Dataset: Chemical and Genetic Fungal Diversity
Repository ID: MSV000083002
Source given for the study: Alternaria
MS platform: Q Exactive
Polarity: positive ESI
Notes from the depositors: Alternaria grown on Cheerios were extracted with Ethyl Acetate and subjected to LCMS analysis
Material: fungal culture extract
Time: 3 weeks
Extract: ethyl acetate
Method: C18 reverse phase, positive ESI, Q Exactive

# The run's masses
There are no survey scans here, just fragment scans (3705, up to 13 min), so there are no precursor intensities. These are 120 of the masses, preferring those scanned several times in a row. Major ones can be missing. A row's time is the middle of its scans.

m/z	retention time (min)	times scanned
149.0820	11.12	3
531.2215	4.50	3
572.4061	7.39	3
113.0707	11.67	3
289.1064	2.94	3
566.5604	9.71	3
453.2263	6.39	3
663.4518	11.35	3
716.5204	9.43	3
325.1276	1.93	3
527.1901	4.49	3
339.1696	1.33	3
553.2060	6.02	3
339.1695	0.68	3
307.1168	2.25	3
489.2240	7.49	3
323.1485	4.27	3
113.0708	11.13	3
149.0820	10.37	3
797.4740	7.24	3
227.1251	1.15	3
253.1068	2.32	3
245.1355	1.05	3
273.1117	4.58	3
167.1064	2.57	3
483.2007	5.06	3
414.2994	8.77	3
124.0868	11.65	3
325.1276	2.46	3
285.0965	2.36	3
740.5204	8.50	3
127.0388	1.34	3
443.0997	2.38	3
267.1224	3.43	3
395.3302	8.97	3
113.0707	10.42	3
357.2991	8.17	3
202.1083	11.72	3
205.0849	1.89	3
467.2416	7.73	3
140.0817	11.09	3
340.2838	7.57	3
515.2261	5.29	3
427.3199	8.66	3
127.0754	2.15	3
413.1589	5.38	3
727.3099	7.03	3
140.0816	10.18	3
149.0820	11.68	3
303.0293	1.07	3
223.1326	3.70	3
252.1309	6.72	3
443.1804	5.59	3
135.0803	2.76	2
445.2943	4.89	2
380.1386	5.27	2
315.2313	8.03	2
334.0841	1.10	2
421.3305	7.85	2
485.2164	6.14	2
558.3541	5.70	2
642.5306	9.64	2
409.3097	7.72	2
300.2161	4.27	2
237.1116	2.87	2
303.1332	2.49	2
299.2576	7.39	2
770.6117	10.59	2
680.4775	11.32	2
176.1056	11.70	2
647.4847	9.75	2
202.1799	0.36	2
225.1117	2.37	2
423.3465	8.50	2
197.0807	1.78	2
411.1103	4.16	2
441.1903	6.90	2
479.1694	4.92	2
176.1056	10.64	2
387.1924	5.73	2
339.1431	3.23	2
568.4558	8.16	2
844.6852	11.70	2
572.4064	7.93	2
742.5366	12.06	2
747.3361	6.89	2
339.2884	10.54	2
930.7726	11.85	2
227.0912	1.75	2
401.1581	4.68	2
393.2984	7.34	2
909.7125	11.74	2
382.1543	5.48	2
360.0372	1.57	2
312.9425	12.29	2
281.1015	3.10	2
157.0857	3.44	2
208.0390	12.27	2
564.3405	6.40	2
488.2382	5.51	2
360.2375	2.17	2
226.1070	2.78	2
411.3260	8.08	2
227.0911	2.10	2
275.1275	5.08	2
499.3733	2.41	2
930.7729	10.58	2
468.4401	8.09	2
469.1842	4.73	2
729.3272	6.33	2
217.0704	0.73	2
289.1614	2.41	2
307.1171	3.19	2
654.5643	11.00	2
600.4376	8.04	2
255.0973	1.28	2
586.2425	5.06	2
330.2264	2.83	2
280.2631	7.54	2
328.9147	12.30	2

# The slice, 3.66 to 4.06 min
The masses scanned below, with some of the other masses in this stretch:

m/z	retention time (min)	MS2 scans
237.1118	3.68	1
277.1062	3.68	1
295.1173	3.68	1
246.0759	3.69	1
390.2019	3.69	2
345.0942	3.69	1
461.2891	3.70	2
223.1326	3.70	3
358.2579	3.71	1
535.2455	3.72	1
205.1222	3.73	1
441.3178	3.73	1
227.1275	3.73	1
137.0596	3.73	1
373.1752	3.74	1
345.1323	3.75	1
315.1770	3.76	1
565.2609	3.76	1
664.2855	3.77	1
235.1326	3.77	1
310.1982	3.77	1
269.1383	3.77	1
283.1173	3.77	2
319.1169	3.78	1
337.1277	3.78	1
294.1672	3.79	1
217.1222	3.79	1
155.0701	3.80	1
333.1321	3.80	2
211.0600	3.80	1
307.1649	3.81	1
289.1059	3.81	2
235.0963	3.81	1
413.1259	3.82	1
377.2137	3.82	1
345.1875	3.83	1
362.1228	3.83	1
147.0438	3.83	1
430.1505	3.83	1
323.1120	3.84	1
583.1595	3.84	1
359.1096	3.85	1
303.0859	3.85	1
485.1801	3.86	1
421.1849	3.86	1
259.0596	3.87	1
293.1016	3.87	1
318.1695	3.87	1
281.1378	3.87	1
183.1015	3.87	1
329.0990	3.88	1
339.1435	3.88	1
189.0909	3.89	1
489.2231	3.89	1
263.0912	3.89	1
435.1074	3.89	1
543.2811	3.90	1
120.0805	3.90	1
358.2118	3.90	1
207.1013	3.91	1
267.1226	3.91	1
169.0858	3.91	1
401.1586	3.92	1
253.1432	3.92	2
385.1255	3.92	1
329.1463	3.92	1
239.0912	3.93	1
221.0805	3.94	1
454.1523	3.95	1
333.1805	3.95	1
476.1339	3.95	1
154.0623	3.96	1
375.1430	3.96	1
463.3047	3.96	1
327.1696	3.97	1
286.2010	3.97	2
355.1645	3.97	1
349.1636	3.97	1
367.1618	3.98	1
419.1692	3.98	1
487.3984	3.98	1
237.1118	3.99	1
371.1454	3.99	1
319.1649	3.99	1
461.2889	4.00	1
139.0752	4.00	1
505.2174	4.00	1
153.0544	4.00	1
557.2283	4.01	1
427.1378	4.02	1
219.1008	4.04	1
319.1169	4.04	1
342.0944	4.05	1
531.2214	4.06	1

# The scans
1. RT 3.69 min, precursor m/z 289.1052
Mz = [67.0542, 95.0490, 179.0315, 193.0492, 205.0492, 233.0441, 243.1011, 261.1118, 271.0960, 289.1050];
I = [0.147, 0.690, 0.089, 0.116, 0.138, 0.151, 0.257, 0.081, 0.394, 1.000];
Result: Ion formula probably C14H18NaO5+. A better scan would help confirm this.
Annotated peaks:
- m/z 67.0542 C5H7+
- m/z 95.0490 C6H7O+
- m/z 179.0315 C7H8NaO4+
- m/z 193.0492 C10H9O4+ loss of C4H9NaO
- m/z 205.0492 C11H9O4+
- m/z 289.1050 C14H18NaO5+ (precursor)

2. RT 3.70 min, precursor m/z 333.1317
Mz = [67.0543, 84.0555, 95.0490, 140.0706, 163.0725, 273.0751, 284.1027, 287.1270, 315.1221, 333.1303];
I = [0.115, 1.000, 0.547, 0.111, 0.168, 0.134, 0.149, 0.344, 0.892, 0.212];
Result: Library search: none. Tentative formulas, best first: C17H18N4NaO2+, score 0.21. Precursor loses H2O to 315.1221, CH2O2 to 287.1270. Fragments with one fitting formula: 140.0706 C7H10NO2+, 95.0490 C6H7O+, 84.0555 C3H6N3+, 67.0543 C5H7+.

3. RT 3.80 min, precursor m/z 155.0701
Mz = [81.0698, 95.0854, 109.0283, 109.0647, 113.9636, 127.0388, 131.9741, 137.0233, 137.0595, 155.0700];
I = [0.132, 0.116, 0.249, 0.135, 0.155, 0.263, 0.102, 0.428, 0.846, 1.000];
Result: C8H11O3+; most likely C8H10O3 as [M+H]+. No structure assigned.
Annotated peaks:
- m/z 81.0698 C6H9+ loss of C2H2O3
- m/z 109.0283 C6H5O2+ loss of C2H6O
- m/z 109.0647 C7H9O+ loss of CH2O2
- m/z 127.0388 C6H7O3+ loss of C2H4
- m/z 137.0595 C8H9O2+ loss of H2O
- m/z 155.0700 C8H11O3+ (precursor)

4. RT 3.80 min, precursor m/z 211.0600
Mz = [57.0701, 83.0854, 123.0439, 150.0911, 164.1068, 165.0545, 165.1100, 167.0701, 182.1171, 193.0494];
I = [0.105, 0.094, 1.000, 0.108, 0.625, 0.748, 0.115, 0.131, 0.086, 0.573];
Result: C10H11O5+; most likely C10H10O5 as [M+H]+. No structure assigned.
Annotated peaks:
- m/z 123.0439 C7H7O2+ loss of C3H4O3
- m/z 165.0545 C9H9O3+ loss of CH2O2
- m/z 167.0701 C9H11O3+ loss of CO2
- m/z 193.0494 C10H9O4+ loss of H2O

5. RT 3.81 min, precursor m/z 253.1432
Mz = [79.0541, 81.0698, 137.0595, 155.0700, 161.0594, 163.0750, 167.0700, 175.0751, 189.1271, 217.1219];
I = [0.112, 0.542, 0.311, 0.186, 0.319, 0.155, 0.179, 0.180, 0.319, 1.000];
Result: C14H21O4+; most likely C14H20O4 as [M+H]+. No structure assigned.
Annotated peaks:
- m/z 79.0541 C6H7+
- m/z 81.0698 C6H9+
- m/z 137.0595 C8H9O2+
- m/z 155.0700 C8H11O3+ loss of C6H10O
- m/z 163.0750 C10H11O2+ loss of C4H10O2
- m/z 167.0700 C9H11O3+ loss of C5H10O
- m/z 175.0751 C11H11O2+
- m/z 189.1271 C13H17O+ loss of CH2O2 + H2O
- m/z 217.1219 C14H17O2+ loss of 2 H2O

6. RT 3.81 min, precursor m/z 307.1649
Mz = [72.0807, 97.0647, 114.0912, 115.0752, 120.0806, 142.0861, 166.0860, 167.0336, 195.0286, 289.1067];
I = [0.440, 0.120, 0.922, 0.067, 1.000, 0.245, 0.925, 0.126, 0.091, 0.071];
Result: Tentatively Acetyl-valyl-phenylalanine, CC(=O)NC(C(=O)NC(Cc1ccccc1)C(=O)O)C(C)C or a related isomer (C16H22N2O4, [M+H]+).
Annotated peaks:
- m/z 72.0807 C4H10N+
- m/z 97.0647 C6H9O+
- m/z 114.0912 C6H12NO+
- m/z 115.0752 C6H11O2+
- m/z 120.0806 C8H10N+
- m/z 142.0861 C7H12NO2+
- m/z 166.0860 C9H12NO2+
- m/z 167.0336 C8H7O4+
Possible structures for C16H22N2O4 [M+H]+ (probability):
- Acetyl-valyl-phenylalanine, CC(=O)NC(C(=O)NC(Cc1ccccc1)C(=O)O)C(C)C (0.32)
- something else (0.68)

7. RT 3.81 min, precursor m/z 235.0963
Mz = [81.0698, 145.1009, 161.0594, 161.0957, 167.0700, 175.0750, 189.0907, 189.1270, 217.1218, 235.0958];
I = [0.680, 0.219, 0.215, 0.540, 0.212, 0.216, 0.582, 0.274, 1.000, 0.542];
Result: Ion formula C13H15O4+; adduct and structure open.
Annotated peaks:
- m/z 81.0698 C6H9+
- m/z 145.1009 C11H13+ loss of C2H2O4
- m/z 161.0594 C10H9O2+ loss of C3H6O2
- m/z 161.0957 C11H13O+ loss of C2H2O3
- m/z 167.0700 C9H11O3+ loss of C4H4O
- m/z 175.0750 C11H11O2+ loss of C2H4O2
- m/z 189.0907 C12H13O2+ loss of CH2O2
- m/z 235.0958 C13H15O4+ (precursor)

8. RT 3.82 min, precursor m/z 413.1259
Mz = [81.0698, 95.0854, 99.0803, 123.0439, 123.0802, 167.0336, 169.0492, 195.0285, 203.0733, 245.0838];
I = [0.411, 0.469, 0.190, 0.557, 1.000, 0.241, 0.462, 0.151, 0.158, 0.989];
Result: C19H25O8S+; most likely C19H24O8S as [M+H]+. No structure assigned.
Annotated peaks:
- m/z 81.0698 C6H9+
- m/z 95.0854 C7H11+
- m/z 99.0803 C6H11O+
- m/z 123.0439 C7H7O2+
- m/z 123.0802 C8H11O+
- m/z 167.0336 C8H7O4+
- m/z 169.0492 C8H9O4+
- m/z 195.0285 C9H7O5+
- m/z 203.0733 C9H15O3S+
- m/z 245.0838 C11H17O4S+
Possible structures for C19H24O8S [M+H]+ (probability):
- Sumalarin C, CC1CCCC(SCC(O)C(=O)O)CC(=O)c2c(O)cc(O)cc2CC(=O)O1 (0.24)
- something else (0.76)

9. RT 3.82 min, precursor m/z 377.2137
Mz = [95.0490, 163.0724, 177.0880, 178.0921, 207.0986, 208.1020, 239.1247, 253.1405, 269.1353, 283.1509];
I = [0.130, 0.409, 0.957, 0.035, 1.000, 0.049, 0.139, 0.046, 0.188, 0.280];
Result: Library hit: C(OC)N(COC)c1nc(N(CO)COC)nc(N(COC)COC)n1; C14H28N6O6; [M+H]+.
Annotated peaks:
- m/z 95.0490 C6H7O+
- m/z 163.0724 C6H7N6+
- m/z 177.0880 C7H9N6+
- m/z 207.0986 C8H11N6O+
- m/z 283.1509 C11H19N6O3+

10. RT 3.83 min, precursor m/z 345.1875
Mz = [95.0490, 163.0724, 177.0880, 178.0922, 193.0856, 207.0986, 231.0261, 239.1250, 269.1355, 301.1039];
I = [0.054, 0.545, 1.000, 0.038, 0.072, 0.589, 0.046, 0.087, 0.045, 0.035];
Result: Ion formula probably C15H30NaO7+. Another ion of the same compound would help confirm this.
Annotated peaks:
- m/z 95.0490 C6H7O+
- m/z 239.1250 C11H20NaO4+
- m/z 269.1355 C12H22NaO5+ loss of C3H8O2

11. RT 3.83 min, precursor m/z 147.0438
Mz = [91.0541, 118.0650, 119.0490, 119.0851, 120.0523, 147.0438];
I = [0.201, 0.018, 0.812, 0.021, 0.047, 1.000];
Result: Ion formula C9H7O2+; adduct and structure open.
Annotated peaks:
- m/z 91.0541 C7H7+ loss of C2O2
- m/z 119.0490 C8H7O+ loss of CO
- m/z 147.0438 C9H7O2+ (precursor)

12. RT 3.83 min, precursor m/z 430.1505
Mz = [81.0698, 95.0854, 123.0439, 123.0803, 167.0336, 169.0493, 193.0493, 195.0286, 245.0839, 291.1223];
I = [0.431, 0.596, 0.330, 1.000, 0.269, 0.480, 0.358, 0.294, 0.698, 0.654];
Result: C19H28NO8S+; most likely C19H24O8S as [M+NH4]+. No structure assigned. Class: Macrolides and analogues.
Annotated peaks:
- m/z 81.0698 C6H9+
- m/z 95.0854 C7H11+
- m/z 123.0439 C7H7O2+
- m/z 123.0803 C8H11O+
- m/z 167.0336 C8H7O4+
- m/z 169.0493 C8H9O4+
- m/z 193.0493 C10H9O4+
- m/z 195.0286 C9H7O5+
- m/z 245.0839 C11H17O4S+
- m/z 291.1223 C16H19O5+

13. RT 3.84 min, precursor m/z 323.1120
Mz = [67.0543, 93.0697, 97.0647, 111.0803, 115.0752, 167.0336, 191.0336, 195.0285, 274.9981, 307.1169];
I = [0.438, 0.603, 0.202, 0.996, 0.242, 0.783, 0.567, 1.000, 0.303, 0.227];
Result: Ion formula C16H19O7+; adduct and structure open.
Annotated peaks:
- m/z 67.0543 C5H7+
- m/z 93.0697 C7H9+
- m/z 97.0647 C6H9O+
- m/z 111.0803 C7H11O+
- m/z 115.0752 C6H11O2+
- m/z 167.0336 C8H7O4+
- m/z 191.0336 C10H7O4+
- m/z 195.0285 C9H7O5+

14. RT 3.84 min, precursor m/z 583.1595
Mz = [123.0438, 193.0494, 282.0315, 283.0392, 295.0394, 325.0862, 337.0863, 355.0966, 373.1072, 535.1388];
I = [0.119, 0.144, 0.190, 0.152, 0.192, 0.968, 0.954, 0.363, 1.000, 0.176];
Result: Ion formula probably C33H27O10+.
Annotated peaks:
- m/z 123.0438 C7H7O2+
- m/z 193.0494 C10H9O4+
- m/z 325.0862 C22H13O3+
- m/z 337.0863 C23H13O3+
- m/z 355.0966 C23H15O4+
- m/z 373.1072 C23H17O5+
- m/z 535.1388 C32H23O8+ loss of CH4O2

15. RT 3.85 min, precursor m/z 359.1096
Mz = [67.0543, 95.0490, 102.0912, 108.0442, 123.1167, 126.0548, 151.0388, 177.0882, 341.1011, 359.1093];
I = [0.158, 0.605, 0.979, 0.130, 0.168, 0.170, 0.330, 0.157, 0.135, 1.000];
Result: C17H20NaO7+; most likely C17H20O7 as [M+Na]+. No structure assigned. A better scan would help confirm this.
Annotated peaks:
- m/z 67.0543 C5H7+
- m/z 95.0490 C6H7O+
- m/z 123.1167 C9H15+
- m/z 151.0388 C8H7O3+
- m/z 177.0882 C9H14NaO2+
- m/z 359.1093 C17H20NaO7+ (precursor)

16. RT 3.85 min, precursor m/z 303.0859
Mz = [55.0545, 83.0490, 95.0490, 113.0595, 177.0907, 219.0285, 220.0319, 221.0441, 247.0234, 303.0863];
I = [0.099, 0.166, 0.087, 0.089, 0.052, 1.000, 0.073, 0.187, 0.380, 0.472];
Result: C16H15O6+; most likely C16H14O6 as [M+H]+. No structure assigned.
Annotated peaks:
- m/z 55.0545 C4H7+
- m/z 83.0490 C5H7O+
- m/z 95.0490 C6H7O+
- m/z 113.0595 C6H9O2+
- m/z 219.0285 C11H7O5+ loss of C5H8O
- m/z 221.0441 C11H9O5+ loss of C5H6O
- m/z 247.0234 C12H7O6+ loss of C4H8
- m/z 303.0863 C16H15O6+ (precursor)

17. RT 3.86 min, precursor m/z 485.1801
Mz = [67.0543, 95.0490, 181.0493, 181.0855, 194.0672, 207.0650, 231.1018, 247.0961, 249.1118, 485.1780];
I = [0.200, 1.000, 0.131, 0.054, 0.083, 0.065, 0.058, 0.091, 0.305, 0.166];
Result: Ion formula C26H29O9+; adduct and structure open.
Annotated peaks:
- m/z 67.0543 C5H7+
- m/z 95.0490 C6H7O+
- m/z 181.0493 C9H9O4+
- m/z 181.0855 C10H13O3+
- m/z 207.0650 C11H11O4+
- m/z 231.1018 C14H15O3+
- m/z 247.0961 C14H15O4+
- m/z 249.1118 C14H17O4+
- m/z 485.1780 C26H29O9+ (precursor)

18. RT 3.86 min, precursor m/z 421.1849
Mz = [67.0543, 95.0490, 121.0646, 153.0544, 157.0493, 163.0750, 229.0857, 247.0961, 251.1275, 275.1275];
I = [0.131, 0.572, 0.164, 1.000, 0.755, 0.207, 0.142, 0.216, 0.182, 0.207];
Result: C22H29O8+; most likely C22H28O8 as [M+H]+. No structure assigned.
Annotated peaks:
- m/z 67.0543 C5H7+
- m/z 95.0490 C6H7O+
- m/z 121.0646 C8H9O+
- m/z 153.0544 C8H9O3+
- m/z 157.0493 C7H9O4+
- m/z 163.0750 C10H11O2+
- m/z 229.0857 C14H13O3+
- m/z 247.0961 C14H15O4+
- m/z 251.1275 C14H19O4+
- m/z 275.1275 C16H19O4+

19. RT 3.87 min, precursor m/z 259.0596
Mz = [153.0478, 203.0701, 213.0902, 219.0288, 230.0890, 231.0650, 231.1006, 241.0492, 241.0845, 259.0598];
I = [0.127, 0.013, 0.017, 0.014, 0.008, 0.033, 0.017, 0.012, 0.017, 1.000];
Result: Ion formula probably C14H11O5+.

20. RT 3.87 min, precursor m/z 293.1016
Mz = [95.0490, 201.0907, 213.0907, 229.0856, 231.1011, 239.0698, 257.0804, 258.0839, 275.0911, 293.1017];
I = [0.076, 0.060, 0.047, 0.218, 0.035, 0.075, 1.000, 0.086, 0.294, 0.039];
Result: [M+H]+ of C15H16O6. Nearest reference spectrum Altenuene, OC1C=C2c3cc(OC)cc(O)c3C(=O)OC2(C)CC1O; the fit is partial, so an isomer is as likely.
Annotated peaks:
- m/z 201.0907 C13H13O2+ loss of C2H4O4
- m/z 213.0907 C14H13O2+ loss of CH4O4
- m/z 229.0856 C14H13O3+ loss of CH2O2 + H2O
- m/z 231.1011 C14H15O3+ loss of CH2O3
- m/z 239.0698 C15H11O3+ loss of 3 H2O
- m/z 257.0804 C15H13O4+ loss of 2 H2O
- m/z 275.0911 C15H15O5+ loss of H2O
- m/z 293.1017 C15H17O6+ (precursor)

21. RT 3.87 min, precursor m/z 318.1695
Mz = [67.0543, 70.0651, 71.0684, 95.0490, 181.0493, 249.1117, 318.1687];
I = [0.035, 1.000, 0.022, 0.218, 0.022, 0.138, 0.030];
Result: Ion formula C18H24NO4+; adduct and structure open.
Annotated peaks:
- m/z 70.0651 C4H8N+
- m/z 95.0490 C6H7O+
- m/z 249.1117 C14H17O4+ loss of C4H7N
- m/z 318.1687 C18H24NO4+ (precursor)

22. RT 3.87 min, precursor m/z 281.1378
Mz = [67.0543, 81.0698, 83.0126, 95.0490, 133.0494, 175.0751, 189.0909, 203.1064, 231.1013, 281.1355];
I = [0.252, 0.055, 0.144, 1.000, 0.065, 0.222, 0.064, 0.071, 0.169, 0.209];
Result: C15H21O5+; most likely C15H20O5 as [M+H]+. No structure assigned.
Annotated peaks:
- m/z 67.0543 C5H7+
- m/z 81.0698 C6H9+
- m/z 83.0126 C4H3O2+
- m/z 95.0490 C6H7O+
- m/z 133.0494 C5H9O4+
- m/z 175.0751 C11H11O2+
- m/z 189.0909 C12H13O2+ loss of C3H8O3
- m/z 203.1064 C13H15O2+ loss of C2H6O3
- m/z 231.1013 C14H15O3+
- m/z 281.1355 C15H21O5+ (precursor)

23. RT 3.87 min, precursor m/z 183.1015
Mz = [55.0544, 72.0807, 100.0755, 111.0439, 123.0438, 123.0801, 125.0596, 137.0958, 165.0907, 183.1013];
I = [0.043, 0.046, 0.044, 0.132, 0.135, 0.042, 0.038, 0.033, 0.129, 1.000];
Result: C10H15O3+; most likely C10H14O3 as [M+H]+. No structure assigned.
Annotated peaks:
- m/z 55.0544 C4H7+
- m/z 111.0439 C6H7O2+ loss of C4H8O
- m/z 123.0438 C7H7O2+ loss of C3H8O
- m/z 123.0801 C8H11O+ loss of C2H4O2
- m/z 125.0596 C7H9O2+ loss of C3H6O
- m/z 137.0958 C9H13O+ loss of CH2O2
- m/z 165.0907 C10H13O2+ loss of H2O
- m/z 183.1013 C10H15O3+ (precursor)

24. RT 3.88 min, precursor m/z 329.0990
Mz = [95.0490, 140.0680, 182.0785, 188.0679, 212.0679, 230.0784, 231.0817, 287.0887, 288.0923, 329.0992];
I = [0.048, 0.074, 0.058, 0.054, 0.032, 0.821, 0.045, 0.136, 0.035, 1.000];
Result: C16H18NaO6+; most likely C16H18O6 as [M+Na]+. No structure assigned.
Annotated peaks:
- m/z 95.0490 C6H7O+
- m/z 230.0784 C10H14O6+•
- m/z 287.0887 C14H16NaO5+ loss of C2H2O
- m/z 329.0992 C16H18NaO6+ (precursor)

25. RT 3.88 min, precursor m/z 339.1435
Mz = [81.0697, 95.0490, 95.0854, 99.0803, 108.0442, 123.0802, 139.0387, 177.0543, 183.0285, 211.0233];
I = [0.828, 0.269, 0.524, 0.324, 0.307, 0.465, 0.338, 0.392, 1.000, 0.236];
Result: C17H23O7+; most likely C17H22O7 as [M+H]+. No structure assigned. Class: Macrolides and analogues.
Annotated peaks:
- m/z 81.0697 C6H9+
- m/z 95.0490 C6H7O+
- m/z 95.0854 C7H11+
- m/z 99.0803 C6H11O+
- m/z 123.0802 C8H11O+
- m/z 139.0387 C7H7O3+
- m/z 177.0543 C10H9O3+
- m/z 183.0285 C8H7O5+
- m/z 211.0233 C9H7O6+

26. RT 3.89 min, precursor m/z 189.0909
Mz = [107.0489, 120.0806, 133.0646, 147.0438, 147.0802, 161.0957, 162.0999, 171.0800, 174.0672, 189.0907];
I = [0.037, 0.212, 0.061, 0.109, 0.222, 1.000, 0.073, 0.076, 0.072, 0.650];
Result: Precursor ion composition C12H13O2+; no structure assigned.
Annotated peaks:
- m/z 133.0646 C9H9O+ loss of C3H4O
- m/z 147.0438 C9H7O2+ loss of C3H6
- m/z 147.0802 C10H11O+ loss of C2H2O
- m/z 161.0957 C11H13O+ loss of CO
- m/z 171.0800 C12H11O+ loss of H2O
- m/z 189.0907 C12H13O2+ (precursor)

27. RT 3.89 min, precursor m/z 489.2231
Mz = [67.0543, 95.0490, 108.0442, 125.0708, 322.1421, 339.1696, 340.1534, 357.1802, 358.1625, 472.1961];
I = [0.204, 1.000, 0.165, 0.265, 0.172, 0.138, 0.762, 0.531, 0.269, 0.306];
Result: Ion formula probably C25H33N2O8+. A better scan would help confirm this.
Annotated peaks:
- m/z 67.0543 C5H7+
- m/z 95.0490 C6H7O+
- m/z 108.0442 C6H6NO+
- m/z 125.0708 C6H9N2O+
- m/z 339.1696 C20H23N2O3+
- m/z 340.1534 C20H22NO4+
- m/z 357.1802 C20H25N2O4+
- m/z 358.1625 C17H26O8+•
- m/z 472.1961 C25H30NO8+ loss of NH3

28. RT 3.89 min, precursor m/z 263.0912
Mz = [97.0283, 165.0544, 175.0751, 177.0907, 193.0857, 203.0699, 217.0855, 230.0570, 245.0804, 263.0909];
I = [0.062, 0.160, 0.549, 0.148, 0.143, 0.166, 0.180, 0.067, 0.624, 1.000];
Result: C14H15O5+; most likely C14H14O5 as [M+H]+. No structure assigned.
Annotated peaks:
- m/z 97.0283 C5H5O2+
- m/z 165.0544 C9H9O3+ loss of C5H6O2
- m/z 175.0751 C11H11O2+ loss of C3H4O3
- m/z 177.0907 C11H13O2+ loss of C3H2O3
- m/z 193.0857 C11H13O3+ loss of C3H2O2
- m/z 203.0699 C12H11O3+ loss of C2H4O2
- m/z 217.0855 C13H13O3+ loss of CH2O2
- m/z 230.0570 C13H10O4+•
- m/z 245.0804 C14H13O4+ loss of H2O
- m/z 263.0909 C14H15O5+ (precursor)

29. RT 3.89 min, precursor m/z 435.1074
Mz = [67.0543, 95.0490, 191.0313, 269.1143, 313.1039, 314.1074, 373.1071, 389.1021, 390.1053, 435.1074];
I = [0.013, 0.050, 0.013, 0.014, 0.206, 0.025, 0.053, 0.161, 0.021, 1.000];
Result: Elutes with scan 8, and together they fit one molecule, C19H24O8S, as [M+H]+ there and [M+Na]+ here. Likely Sumalarin C, CC1CCCC(SCC(O)C(=O)O)CC(=O)c2c(O)cc(O)cc2CC(=O)O1 or a close isomer (C19H24O8S, [M+Na]+). Class: Macrolides and analogues.
Annotated peaks:
- m/z 67.0543 C5H7+
- m/z 95.0490 C6H7O+
- m/z 191.0313 C8H8NaO4+
- m/z 269.1143 C15H18NaO3+
- m/z 313.1039 C16H18NaO5+
- m/z 373.1071 C18H22NaO5S+ loss of CH2O3
- m/z 389.1021 C18H22NaO6S+ loss of CH2O2
- m/z 435.1074 C19H24NaO8S+ (precursor)
Possible structures for C19H24O8S [M+Na]+ (probability):
- Sumalarin C, CC1CCCC(SCC(O)C(=O)O)CC(=O)c2c(O)cc(O)cc2CC(=O)O1 (0.36)
- something else (0.64)

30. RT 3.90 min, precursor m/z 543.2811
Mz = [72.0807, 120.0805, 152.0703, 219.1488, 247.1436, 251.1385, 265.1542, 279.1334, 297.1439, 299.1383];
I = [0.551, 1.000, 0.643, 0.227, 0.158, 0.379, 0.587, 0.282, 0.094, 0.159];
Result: C28H39N4O7+; most likely C28H38N4O7 as [M+H]+. No structure assigned. Class: Polypeptides.
Annotated peaks:
- m/z 72.0807 C4H10N+
- m/z 120.0805 C8H10N+
- m/z 152.0703 C8H10NO2+
- m/z 219.1488 C13H19N2O+
- m/z 247.1436 C14H19N2O2+
- m/z 251.1385 C13H19N2O3+
- m/z 265.1542 C14H21N2O3+
- m/z 279.1334 C14H19N2O4+
- m/z 297.1439 C14H21N2O5+
- m/z 299.1383 C17H19N2O3+

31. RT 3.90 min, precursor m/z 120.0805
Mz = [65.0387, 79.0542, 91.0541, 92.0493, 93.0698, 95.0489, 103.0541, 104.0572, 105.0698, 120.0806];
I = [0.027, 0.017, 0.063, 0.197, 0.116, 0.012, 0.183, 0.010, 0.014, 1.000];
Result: Ion formula C8H10N+; adduct and structure open.
Annotated peaks:
- m/z 65.0387 C5H5+ loss of C3H5N
- m/z 79.0542 C6H7+ loss of C2H3N
- m/z 91.0541 C7H7+ loss of CH3N
- m/z 92.0493 C6H6N+ loss of C2H4
- m/z 93.0698 C7H9+ loss of HCN
- m/z 103.0541 C8H7+ loss of NH3
- m/z 120.0806 C8H10N+ (precursor)

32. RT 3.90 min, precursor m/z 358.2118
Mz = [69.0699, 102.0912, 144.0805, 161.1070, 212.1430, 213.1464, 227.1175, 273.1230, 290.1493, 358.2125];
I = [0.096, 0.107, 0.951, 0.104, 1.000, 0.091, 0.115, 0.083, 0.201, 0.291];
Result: [M+H]+ of C20H27N3O3; best candidate, uncertain: Solitumidine A, C=CC(C)(C)c1[nH]c2ccccc2c1CCNC(=O)CCC(N)C(=O)O.
Annotated peaks:
- m/z 69.0699 C5H9+
- m/z 102.0912 C5H12NO+
- m/z 144.0805 C10H10N+
- m/z 161.1070 C10H13N2+
- m/z 212.1430 C15H18N+
- m/z 227.1175 C14H15N2O+
- m/z 273.1230 C15H17N2O3+ loss of C5H11N
- m/z 290.1493 C15H20N3O3+ loss of C5H8
- m/z 358.2125 C20H28N3O3+ (precursor)
Possible structures for C20H27N3O3 [M+H]+ (probability):
- Solitumidine A, C=CC(C)(C)c1[nH]c2ccccc2c1CCNC(=O)CCC(N)C(=O)O (0.54)
- something else (0.46)

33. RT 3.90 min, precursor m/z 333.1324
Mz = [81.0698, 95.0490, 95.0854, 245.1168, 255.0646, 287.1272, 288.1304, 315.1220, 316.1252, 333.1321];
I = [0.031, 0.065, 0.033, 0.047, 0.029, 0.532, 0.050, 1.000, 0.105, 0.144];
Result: C18H21O6+; most likely C18H20O6 as [M+H]+. No structure assigned.
Annotated peaks:
- m/z 95.0490 C6H7O+
- m/z 245.1168 C15H17O3+ loss of C3H4O3
- m/z 287.1272 C17H19O4+ loss of CH2O2
- m/z 315.1220 C18H19O5+ loss of H2O
- m/z 333.1321 C18H21O6+ (precursor)

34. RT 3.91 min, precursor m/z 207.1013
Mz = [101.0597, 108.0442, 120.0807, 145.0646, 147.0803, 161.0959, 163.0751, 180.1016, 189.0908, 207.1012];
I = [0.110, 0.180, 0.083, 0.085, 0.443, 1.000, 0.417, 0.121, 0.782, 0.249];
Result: Ion formula C12H15O3+; adduct and structure open.
Annotated peaks:
- m/z 101.0597 C5H9O2+
- m/z 145.0646 C10H9O+ loss of C2H6O2
- m/z 147.0803 C10H11O+ loss of C2H4O2
- m/z 161.0959 C11H13O+ loss of CH2O2
- m/z 163.0751 C10H11O2+ loss of C2H4O
- m/z 189.0908 C12H13O2+ loss of H2O
- m/z 207.1012 C12H15O3+ (precursor)

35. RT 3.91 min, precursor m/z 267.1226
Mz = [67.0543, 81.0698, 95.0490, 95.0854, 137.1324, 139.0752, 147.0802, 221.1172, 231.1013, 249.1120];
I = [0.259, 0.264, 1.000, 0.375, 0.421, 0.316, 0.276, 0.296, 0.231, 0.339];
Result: Ion formula C14H19O5+; adduct and structure open.
Annotated peaks:
- m/z 67.0543 C5H7+
- m/z 81.0698 C6H9+
- m/z 95.0490 C6H7O+
- m/z 95.0854 C7H11+
- m/z 137.1324 C10H17+
- m/z 139.0752 C8H11O2+
- m/z 147.0802 C10H11O+
- m/z 221.1172 C13H17O3+ loss of CH2O2
- m/z 231.1013 C14H15O3+ loss of 2 H2O
- m/z 249.1120 C14H17O4+ loss of H2O

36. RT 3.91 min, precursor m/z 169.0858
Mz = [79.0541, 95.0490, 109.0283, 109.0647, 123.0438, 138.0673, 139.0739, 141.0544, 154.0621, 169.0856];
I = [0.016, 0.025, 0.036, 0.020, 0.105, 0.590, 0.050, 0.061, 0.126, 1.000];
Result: C9H13O3+; most likely C9H12O3 as [M+H]+. No structure assigned.
Annotated peaks:
- m/z 95.0490 C6H7O+ loss of C3H6O2
- m/z 109.0283 C6H5O2+ loss of C3H8O
- m/z 123.0438 C7H7O2+ loss of C2H6O
- m/z 138.0673 C8H10O2+•
- m/z 141.0544 C7H9O3+ loss of C2H4
- m/z 154.0621 C8H10O3+•
- m/z 169.0856 C9H13O3+ (precursor)
Possible structures for C9H12O3 [M+H]+ (probability):
- 1,2,4-Trimethoxybenzene, COc1ccc(OC)c(OC)c1 (0.42)
- 1,2,3-trimethoxybenzene, COc1cccc(OC)c1OC (0.08)
- something else (0.50)

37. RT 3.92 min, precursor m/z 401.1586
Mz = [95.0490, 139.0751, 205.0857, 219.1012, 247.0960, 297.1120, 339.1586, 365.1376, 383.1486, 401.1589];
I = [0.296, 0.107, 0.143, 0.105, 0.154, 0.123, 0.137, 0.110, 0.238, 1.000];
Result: Ion formula C22H25O7+; adduct and structure open.
Annotated peaks:
- m/z 95.0490 C6H7O+
- m/z 139.0751 C8H11O2+
- m/z 205.0857 C12H13O3+
- m/z 219.1012 C13H15O3+
- m/z 247.0960 C14H15O4+
- m/z 297.1120 C18H17O4+
- m/z 339.1586 C21H23O4+ loss of CH2O3
- m/z 365.1376 C22H21O5+ loss of 2 H2O
- m/z 383.1486 C22H23O6+ loss of H2O
- m/z 401.1589 C22H25O7+ (precursor)

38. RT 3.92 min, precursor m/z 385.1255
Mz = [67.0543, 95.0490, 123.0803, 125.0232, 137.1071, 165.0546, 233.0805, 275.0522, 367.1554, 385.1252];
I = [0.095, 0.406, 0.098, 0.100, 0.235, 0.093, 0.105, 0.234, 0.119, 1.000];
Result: Ion formula probably C19H22NaO7+.
Annotated peaks:
- m/z 67.0543 C5H7+
- m/z 95.0490 C6H7O+
- m/z 123.0803 C8H11O+
- m/z 125.0232 C6H5O3+
- m/z 165.0546 C9H9O3+
- m/z 233.0805 C13H13O4+
- m/z 275.0522 C12H12NaO6+
- m/z 385.1252 C19H22NaO7+ (precursor)

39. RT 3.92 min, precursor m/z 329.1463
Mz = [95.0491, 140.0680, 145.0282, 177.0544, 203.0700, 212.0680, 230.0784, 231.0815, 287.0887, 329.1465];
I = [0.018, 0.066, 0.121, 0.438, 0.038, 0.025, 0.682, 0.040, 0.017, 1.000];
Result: Tentatively acetyl-phenylalanylvaline, CC(=O)NC(Cc1ccccc1)C(=O)NC(C(=O)O)C(C)C or a related isomer (C16H22N2O4, [M+Na]+).
Annotated peaks:
- m/z 140.0680 C5H11NNaO2+
- m/z 145.0282 C9H5O2+
- m/z 177.0544 C10H9O3+
- m/z 203.0700 C12H11O3+
- m/z 230.0784 C11H13NNaO3+ loss of C5H9NO
- m/z 329.1465 C16H22N2NaO4+ (precursor)

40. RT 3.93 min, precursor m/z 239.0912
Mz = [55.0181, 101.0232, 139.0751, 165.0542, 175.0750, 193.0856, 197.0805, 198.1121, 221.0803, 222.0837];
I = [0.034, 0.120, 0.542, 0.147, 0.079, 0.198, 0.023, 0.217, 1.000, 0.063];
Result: C12H15O5+; most likely C12H14O5 as [M+H]+. No structure assigned.
Annotated peaks:
- m/z 101.0232 C4H5O3+
- m/z 139.0751 C8H11O2+
- m/z 165.0542 C9H9O3+ loss of C3H6O2
- m/z 175.0750 C11H11O2+ loss of CH2O2 + H2O
- m/z 193.0856 C11H13O3+ loss of CH2O2
- m/z 221.0803 C12H13O4+ loss of H2O
Possible structures for C12H14O5 [M+H]+ (probability):
- 3-methyltrichosorbicillin H, Cc1cc(C(=O)CCC(=O)O)c(O)c(C)c1O (0.20)
- 4-(2-hydroxy-4-methoxy-6-methylphenyl)-4-oxobutanoic acid, COc1cc(C)c(C(=O)CCC(=O)O)c(O)c1 (0.05)
- 4-(2-ethyl-4,6-dihydroxyphenyl)-4-oxobutanoic acid, CCc1cc(O)cc(O)c1C(=O)CCC(=O)O (0.03)
- something else (0.72)

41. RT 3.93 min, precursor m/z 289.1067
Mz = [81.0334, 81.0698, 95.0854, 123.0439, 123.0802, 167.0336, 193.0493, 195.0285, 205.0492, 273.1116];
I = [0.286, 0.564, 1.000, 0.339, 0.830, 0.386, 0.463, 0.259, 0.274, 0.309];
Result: Ion formula probably C16H17O5+.
Annotated peaks:
- m/z 81.0334 C5H5O+
- m/z 81.0698 C6H9+
- m/z 95.0854 C7H11+
- m/z 123.0439 C7H7O2+
- m/z 123.0802 C8H11O+
- m/z 167.0336 C8H7O4+
- m/z 193.0493 C10H9O4+ loss of C6H8O
- m/z 195.0285 C9H7O5+ loss of C7H10
- m/z 205.0492 C11H9O4+ loss of C5H8O

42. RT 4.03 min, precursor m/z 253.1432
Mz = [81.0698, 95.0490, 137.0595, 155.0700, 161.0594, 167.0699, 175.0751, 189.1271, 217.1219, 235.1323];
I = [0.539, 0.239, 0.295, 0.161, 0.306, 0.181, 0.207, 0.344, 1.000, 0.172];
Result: C14H21O4+; most likely C14H20O4 as [M+H]+. No structure assigned.
Annotated peaks:
- m/z 81.0698 C6H9+
- m/z 95.0490 C6H7O+
- m/z 137.0595 C8H9O2+
- m/z 155.0700 C8H11O3+ loss of C6H10O
- m/z 167.0699 C9H11O3+ loss of C5H10O
- m/z 175.0751 C11H11O2+
- m/z 189.1271 C13H17O+ loss of CH2O2 + H2O
- m/z 217.1219 C14H17O2+ loss of 2 H2O
- m/z 235.1323 C14H19O3+ loss of H2O

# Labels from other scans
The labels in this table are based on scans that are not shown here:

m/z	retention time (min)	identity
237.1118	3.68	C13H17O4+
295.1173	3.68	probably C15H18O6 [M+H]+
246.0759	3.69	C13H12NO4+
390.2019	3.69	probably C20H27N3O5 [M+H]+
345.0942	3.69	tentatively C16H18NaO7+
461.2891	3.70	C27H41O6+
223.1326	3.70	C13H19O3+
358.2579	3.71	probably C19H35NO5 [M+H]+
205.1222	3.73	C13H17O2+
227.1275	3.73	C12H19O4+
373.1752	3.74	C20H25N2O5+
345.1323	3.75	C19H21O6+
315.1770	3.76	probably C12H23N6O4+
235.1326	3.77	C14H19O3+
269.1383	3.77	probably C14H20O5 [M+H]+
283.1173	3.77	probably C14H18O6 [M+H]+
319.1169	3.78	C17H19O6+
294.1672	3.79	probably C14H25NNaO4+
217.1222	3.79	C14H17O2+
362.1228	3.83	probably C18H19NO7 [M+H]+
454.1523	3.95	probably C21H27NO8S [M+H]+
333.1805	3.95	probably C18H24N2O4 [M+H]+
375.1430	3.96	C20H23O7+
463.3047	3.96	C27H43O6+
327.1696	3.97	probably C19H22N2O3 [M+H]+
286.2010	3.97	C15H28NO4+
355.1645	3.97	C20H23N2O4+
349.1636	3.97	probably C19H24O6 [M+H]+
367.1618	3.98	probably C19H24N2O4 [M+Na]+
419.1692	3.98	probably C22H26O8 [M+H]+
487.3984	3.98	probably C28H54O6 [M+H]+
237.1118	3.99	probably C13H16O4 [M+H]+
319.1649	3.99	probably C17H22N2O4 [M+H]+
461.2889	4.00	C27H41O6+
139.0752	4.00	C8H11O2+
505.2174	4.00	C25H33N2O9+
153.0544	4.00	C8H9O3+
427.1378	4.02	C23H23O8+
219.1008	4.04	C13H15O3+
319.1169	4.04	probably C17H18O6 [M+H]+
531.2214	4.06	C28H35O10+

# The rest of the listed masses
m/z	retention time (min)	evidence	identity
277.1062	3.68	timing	probably [M+H-H2O]+ of the molecule that gives 295.1173 (C15H18O6)
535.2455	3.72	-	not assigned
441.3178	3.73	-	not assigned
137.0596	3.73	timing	probably [M+H-H2O]+ of the molecule that gives 155.0701 (C8H10O3)
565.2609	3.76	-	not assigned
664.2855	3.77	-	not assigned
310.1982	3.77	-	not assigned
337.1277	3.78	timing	probably [M+H]+ of the molecule that gives 359.1096 (C17H20O7)
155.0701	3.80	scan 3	probably C8H10O3 [M+H]+
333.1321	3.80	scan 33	probably C18H20O6 [M+H]+
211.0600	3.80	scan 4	probably C10H10O5 [M+H]+
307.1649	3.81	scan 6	tentatively Acetyl-valyl-phenylalanine or an isomer, C16H22N2O4 [M+H]+
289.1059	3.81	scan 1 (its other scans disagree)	tentatively C14H18NaO5+
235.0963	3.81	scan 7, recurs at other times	C13H15O4+ (perhaps background, or a peak's tail)
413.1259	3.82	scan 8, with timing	probably [M+H]+ of the molecule that gives 435.1074 (likely Sumalarin C or an isomer)
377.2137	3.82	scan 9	putatively COCN(CO)c1nc(N(COC)COC)nc(N(COC)COC)n1, C14H28N6O6 [M+H]+, usually a lab contaminant
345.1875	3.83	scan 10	tentatively C15H30NaO7+
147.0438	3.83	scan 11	C9H7O2+
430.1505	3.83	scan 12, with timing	probably [M+NH4]+ of the molecule that gives 435.1074 (likely Sumalarin C or an isomer)
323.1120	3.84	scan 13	C16H19O7+
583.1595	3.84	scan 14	tentatively C33H27O10+
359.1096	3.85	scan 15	probably C17H20O7 [M+Na]+
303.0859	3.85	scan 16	probably C16H14O6 [M+H]+
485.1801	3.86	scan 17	C26H29O9+
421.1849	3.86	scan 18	probably C22H28O8 [M+H]+
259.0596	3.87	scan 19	tentatively C14H11O5+
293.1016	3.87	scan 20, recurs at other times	tentatively Altenuene or an isomer, C15H16O6 [M+H]+ (perhaps background, or a peak's tail)
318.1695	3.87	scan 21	C18H24NO4+
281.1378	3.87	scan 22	probably C15H20O5 [M+H]+
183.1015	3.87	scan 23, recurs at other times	probably C10H14O3 [M+H]+ (perhaps background, or a peak's tail)
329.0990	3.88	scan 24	probably C16H18O6 [M+Na]+
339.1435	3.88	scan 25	probably C17H22O7 [M+H]+
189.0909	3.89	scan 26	C12H13O2+
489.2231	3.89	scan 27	tentatively C25H33N2O8+
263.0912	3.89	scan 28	probably C14H14O5 [M+H]+
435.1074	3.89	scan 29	likely Sumalarin C or an isomer, C19H24O8S [M+Na]+
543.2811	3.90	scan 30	probably C28H38N4O7 [M+H]+
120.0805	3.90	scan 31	C8H10N+
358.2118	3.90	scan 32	tentatively Solitumidine A, C20H27N3O3 [M+H]+
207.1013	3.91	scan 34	C12H15O3+
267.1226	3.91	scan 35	C14H19O5+
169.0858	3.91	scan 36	probably C9H12O3 [M+H]+
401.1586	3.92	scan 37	C22H25O7+
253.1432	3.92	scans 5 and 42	probably C14H20O4 [M+H]+
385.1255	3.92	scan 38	tentatively C19H22NaO7+
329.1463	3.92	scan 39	tentatively acetyl-phenylalanylvaline or an isomer, C16H22N2O4 [M+Na]+
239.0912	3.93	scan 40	probably C12H14O5 [M+H]+
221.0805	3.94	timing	probably [M+H-H2O]+ of the molecule that gives 239.0912 (C12H14O5)
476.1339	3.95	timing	probably [M+Na]+ of the molecule that gives 454.1523 (C21H27NO8S)
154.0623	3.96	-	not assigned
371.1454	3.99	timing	probably [M+Na]+ of the molecule that gives 349.1636 (C19H24O6)
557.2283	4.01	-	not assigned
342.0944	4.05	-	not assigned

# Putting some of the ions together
- At 3.68 min, 2 masses probably come from one molecule, C15H18O6: 295.1173 [M+H]+ and 277.1062 [M+H-H2O]+.
- At 3.80 min, 2 masses probably come from one molecule, C8H10O3: 155.0701 [M+H]+ and 137.0596 [M+H-H2O]+.
- At 3.85 min, 2 masses probably come from one molecule, C17H20O7: 359.1096 [M+Na]+ and 337.1277 [M+H]+.
- At 3.89 min, 3 masses probably come from one molecule, likely Sumalarin C or an isomer (C19H24O8S): 435.1074 [M+Na]+, 413.1259 [M+H]+ and 430.1505 [M+NH4]+.
- At 3.93 min, 2 masses probably come from one molecule, C12H14O5: 239.0912 [M+H]+ and 221.0805 [M+H-H2O]+.
- At 3.95 min, 2 masses probably come from one molecule, C21H27NO8S: 454.1523 [M+H]+ and 476.1339 [M+Na]+.
- At 3.97 min, 2 masses probably come from one molecule, C19H24O6: 349.1636 [M+H]+ and 371.1454 [M+Na]+.